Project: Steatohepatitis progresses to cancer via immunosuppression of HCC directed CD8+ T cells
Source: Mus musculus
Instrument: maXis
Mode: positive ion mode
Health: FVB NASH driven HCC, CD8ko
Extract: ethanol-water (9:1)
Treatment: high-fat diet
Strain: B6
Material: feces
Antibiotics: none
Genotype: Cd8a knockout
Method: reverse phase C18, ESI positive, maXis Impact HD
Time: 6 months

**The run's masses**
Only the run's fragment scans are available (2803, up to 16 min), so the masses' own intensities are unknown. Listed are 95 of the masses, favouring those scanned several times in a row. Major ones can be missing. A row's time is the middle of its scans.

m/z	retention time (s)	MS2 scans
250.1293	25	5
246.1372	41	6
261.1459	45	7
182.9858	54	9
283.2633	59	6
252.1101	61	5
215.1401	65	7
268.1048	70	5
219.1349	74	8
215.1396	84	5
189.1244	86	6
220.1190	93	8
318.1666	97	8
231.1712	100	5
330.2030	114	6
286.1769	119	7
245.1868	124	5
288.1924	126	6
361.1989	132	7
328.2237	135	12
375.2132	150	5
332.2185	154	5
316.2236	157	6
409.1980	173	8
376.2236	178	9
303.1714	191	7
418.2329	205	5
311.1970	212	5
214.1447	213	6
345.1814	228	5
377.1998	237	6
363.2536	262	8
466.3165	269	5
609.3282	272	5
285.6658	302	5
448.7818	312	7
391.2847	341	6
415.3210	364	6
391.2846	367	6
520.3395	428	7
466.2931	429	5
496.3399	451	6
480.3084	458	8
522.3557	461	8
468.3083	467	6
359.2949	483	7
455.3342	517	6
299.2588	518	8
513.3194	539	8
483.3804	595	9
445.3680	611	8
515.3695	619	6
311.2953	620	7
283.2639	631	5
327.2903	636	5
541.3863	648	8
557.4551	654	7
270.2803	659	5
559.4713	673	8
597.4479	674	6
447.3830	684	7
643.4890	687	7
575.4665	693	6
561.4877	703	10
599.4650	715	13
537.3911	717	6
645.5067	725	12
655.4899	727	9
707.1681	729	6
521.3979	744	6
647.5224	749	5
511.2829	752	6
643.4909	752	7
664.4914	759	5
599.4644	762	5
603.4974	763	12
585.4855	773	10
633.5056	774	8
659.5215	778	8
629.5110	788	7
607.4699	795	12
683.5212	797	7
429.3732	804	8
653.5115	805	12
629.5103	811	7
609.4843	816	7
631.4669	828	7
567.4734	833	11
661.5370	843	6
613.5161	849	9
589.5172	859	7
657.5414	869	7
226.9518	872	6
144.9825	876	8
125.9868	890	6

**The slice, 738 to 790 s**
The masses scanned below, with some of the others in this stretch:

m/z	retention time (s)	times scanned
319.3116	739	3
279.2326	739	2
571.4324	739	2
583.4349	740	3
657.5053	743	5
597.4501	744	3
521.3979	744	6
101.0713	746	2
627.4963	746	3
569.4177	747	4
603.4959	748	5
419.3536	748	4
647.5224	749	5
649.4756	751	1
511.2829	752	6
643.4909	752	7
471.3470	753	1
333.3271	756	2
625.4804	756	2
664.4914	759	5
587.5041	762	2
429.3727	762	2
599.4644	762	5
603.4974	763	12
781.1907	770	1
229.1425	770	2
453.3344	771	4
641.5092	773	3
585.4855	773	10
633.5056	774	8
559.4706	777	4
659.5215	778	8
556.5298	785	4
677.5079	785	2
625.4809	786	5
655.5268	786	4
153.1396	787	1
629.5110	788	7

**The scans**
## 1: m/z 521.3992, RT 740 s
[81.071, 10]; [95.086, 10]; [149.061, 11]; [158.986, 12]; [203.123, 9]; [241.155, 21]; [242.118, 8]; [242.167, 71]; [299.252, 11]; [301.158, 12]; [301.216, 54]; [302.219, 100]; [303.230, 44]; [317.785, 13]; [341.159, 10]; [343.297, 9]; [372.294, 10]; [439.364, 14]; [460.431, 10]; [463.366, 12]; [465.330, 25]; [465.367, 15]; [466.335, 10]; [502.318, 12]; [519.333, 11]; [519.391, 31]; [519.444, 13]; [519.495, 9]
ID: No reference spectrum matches. No formula scored well. Small ions: 95.086 C7H11+, 81.071 C6H9+.

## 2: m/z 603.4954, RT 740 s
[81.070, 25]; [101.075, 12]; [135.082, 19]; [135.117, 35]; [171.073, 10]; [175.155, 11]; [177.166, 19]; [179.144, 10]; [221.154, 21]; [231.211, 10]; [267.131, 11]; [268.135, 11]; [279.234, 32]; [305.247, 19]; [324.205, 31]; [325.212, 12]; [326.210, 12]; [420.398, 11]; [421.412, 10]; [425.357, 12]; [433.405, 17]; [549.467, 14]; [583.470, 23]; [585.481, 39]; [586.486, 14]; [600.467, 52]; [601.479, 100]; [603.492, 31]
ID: Best ion formula, uncertain: C38H67O5+. This scan alone may not settle the call.

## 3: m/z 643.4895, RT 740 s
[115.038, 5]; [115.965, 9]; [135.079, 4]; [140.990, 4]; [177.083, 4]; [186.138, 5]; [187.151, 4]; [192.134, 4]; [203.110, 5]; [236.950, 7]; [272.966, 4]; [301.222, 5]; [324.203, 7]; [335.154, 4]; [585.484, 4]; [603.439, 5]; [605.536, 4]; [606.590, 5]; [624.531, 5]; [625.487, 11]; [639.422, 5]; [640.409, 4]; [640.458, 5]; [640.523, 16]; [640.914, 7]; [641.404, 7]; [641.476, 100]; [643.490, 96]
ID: Best ion formula, uncertain: C38H68NaO6+. This scan alone may not settle the call.

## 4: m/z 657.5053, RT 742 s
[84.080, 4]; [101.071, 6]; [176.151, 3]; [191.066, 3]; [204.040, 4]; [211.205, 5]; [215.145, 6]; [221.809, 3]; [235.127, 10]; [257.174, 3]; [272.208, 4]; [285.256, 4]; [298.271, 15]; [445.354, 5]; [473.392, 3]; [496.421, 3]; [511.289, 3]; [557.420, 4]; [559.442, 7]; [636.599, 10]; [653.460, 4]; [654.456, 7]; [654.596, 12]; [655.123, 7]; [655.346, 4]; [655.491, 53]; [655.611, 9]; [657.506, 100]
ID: Best ion formula, uncertain: C39H70NaO6+. This scan alone may not settle the call.

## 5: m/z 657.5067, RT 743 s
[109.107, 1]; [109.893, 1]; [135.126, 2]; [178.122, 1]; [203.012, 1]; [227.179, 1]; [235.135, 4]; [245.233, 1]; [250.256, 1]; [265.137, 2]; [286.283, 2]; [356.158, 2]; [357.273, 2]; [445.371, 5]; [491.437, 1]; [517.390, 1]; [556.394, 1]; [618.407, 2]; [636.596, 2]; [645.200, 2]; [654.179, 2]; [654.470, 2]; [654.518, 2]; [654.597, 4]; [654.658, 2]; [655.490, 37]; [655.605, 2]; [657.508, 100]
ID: Best ion formula, uncertain: C39H70NaO6+. This scan alone may not settle the call.

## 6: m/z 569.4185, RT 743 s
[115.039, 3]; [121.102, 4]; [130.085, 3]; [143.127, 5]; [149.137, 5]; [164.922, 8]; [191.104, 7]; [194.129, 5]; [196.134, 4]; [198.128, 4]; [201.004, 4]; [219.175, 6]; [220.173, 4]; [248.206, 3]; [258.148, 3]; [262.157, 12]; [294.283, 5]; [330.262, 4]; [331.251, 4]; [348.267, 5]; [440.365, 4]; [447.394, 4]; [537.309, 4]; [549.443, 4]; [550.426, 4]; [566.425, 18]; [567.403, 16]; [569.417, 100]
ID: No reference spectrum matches. No formula scored well. Small ions: 121.102 C9H13+.

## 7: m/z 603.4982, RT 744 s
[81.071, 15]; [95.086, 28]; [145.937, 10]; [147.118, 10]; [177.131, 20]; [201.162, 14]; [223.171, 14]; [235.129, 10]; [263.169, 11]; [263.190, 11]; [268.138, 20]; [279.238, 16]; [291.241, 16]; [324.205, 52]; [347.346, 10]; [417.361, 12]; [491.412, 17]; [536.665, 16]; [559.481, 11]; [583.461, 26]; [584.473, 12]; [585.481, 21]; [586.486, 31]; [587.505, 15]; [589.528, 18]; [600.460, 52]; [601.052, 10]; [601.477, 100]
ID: Best ion formula, uncertain: C38H67O5+. This scan alone may not settle the call.

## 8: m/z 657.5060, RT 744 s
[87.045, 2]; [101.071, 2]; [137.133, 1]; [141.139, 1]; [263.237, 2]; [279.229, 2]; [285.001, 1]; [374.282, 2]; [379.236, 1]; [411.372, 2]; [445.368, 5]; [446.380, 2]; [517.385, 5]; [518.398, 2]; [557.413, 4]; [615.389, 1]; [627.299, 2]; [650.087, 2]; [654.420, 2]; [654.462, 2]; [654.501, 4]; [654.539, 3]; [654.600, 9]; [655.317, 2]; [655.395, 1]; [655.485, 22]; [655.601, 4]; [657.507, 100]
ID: Best ion formula, uncertain: C39H70NaO6+. This scan alone may not settle the call.

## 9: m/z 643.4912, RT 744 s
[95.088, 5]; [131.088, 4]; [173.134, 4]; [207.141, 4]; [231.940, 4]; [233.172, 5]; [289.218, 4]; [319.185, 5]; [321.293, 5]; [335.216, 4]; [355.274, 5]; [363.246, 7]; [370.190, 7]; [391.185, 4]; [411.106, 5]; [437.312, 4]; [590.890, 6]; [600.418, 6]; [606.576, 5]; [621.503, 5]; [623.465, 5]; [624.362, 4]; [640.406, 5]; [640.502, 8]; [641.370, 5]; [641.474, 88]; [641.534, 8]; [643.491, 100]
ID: Best ion formula, uncertain: C38H68NaO6+. This scan alone may not settle the call.

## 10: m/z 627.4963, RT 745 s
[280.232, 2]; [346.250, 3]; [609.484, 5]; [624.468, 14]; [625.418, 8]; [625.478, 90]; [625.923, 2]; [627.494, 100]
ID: Best ion formula, uncertain: C38H68NaO5+. Another ion of the same compound would help confirm this.

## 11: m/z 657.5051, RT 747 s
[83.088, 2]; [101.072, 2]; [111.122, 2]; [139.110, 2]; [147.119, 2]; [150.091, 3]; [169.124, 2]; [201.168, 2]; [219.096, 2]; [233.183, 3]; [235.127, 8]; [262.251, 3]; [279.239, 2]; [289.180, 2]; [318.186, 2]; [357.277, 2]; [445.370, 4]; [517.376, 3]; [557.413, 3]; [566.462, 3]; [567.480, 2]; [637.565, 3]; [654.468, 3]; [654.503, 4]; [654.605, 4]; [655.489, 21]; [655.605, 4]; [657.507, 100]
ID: Best ion formula, uncertain: C39H70NaO6+. This scan alone may not settle the call.

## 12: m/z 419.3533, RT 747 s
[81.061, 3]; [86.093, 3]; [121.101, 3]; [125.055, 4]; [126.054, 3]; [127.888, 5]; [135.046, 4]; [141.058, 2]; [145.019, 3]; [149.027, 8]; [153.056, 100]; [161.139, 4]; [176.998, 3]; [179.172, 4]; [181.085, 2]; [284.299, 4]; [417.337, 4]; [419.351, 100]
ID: Best ion formula, uncertain: C27H47O3+.
Peak assignments:
419.351 C27H47O3+ (precursor)
153.056 C8H9O3+
Possible structures for C27H46O3 [M+H]+ (probability):
methyl 4-nonadecoxybenzoate, CCCCCCCCCCCCCCCCCCCOc1ccc(C(=O)OC)cc1 11%
something else 89%

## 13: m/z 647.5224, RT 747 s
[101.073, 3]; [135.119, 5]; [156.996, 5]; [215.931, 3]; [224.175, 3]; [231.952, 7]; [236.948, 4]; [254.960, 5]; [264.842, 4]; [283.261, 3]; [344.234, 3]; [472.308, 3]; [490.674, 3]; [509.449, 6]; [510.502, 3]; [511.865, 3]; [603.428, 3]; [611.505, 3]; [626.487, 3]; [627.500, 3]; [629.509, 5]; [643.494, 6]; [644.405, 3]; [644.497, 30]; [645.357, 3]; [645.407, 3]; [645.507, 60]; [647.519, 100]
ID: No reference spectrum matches. Candidate ion formulas, none certain: C35H71N2O8+, score 0.74. Top candidate: [M+H]+ of C35H70N2O8. Under C35H71N2O8+: assigned ions: 629.509 C35H69N2O7+, 611.505 C35H67N2O6+, 135.119 C10H15+.

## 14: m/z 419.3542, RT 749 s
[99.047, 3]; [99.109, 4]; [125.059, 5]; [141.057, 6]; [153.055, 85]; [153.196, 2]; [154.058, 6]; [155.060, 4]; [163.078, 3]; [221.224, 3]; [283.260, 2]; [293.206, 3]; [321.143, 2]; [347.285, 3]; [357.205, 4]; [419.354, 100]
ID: Best ion formula, uncertain: C27H47O3+. This scan alone may not settle the call.
Peak assignments:
419.354 C27H47O3+ (precursor)
153.055 C8H9O3+
125.059 C7H9O2+

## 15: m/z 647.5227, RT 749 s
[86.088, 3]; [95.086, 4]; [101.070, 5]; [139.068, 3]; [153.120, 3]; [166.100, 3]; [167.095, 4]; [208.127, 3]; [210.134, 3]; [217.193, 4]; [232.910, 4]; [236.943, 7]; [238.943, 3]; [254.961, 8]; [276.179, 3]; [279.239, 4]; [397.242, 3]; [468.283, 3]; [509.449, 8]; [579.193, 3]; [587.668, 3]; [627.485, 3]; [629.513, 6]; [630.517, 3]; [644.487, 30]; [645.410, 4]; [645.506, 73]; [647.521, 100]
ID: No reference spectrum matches. No formula scored well. Small ions: 101.070 C4H9N2O+, 95.086 C7H11+.

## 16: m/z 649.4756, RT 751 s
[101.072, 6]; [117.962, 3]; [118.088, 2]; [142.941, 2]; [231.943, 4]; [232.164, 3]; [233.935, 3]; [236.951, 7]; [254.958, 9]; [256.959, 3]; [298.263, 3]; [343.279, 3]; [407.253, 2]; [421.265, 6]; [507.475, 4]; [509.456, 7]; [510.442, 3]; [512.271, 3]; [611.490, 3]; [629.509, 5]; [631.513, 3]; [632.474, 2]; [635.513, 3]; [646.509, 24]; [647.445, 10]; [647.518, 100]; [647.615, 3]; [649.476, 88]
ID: Best ion formula, uncertain: C40H66NaO5+. Another ion of the same compound would help confirm this. Some main peaks are unassigned, so the spectrum may be mixed.

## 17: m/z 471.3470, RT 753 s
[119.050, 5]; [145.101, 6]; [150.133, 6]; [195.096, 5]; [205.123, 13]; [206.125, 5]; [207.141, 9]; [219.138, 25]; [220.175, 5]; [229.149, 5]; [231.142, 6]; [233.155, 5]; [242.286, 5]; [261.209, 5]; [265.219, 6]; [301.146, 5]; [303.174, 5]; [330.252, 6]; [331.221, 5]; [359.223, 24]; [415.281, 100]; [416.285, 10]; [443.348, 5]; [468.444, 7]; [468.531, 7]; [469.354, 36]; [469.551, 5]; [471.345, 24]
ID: Best ion formula, uncertain: C30H47O4+.

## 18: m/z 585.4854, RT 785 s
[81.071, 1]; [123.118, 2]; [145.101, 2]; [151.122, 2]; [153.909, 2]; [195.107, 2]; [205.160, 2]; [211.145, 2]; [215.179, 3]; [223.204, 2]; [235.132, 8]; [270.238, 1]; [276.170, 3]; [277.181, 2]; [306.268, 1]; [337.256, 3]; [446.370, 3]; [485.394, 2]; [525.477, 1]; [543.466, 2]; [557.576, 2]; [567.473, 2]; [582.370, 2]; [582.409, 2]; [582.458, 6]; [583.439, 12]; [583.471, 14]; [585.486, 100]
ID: Best ion formula, uncertain: C38H65O4+. This scan alone may not settle the call.

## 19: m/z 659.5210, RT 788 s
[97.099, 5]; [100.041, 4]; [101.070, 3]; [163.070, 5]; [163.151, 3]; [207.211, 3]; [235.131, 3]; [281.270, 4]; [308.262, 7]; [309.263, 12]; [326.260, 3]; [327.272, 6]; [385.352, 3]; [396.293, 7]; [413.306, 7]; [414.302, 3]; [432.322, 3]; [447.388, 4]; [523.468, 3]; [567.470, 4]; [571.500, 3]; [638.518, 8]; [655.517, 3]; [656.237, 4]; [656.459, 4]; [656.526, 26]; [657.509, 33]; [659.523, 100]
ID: Best ion formula, uncertain: C39H72NaO6+. Another ion of the same compound would help confirm this.

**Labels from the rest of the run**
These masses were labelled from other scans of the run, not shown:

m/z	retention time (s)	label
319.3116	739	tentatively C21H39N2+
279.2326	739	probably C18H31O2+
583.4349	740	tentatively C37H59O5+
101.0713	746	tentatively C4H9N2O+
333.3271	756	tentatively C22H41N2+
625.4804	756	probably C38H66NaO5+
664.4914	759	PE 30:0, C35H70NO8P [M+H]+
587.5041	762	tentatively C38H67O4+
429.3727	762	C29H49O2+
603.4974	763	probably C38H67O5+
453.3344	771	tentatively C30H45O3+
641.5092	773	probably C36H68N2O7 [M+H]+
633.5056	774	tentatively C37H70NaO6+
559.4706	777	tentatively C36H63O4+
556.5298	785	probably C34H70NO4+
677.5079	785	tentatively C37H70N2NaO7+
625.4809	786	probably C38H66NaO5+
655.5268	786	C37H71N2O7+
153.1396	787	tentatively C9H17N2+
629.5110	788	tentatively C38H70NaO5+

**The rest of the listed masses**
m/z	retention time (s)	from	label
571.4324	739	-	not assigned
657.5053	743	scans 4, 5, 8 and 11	tentatively C39H70NaO6+
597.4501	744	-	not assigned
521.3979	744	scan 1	not assigned
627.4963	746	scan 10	tentatively C38H68NaO5+
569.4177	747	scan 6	not assigned
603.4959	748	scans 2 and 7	tentatively C38H67O5+
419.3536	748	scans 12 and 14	tentatively C27H47O3+
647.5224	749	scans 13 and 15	not assigned
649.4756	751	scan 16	tentatively C40H66NaO5+ (the spectrum may be mixed)
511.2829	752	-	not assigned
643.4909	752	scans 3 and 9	tentatively C38H68NaO6+
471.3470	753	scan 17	tentatively C30H47O4+
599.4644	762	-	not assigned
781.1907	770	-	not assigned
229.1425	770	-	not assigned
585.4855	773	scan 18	tentatively C38H65O4+
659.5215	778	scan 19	tentatively C39H72NaO6+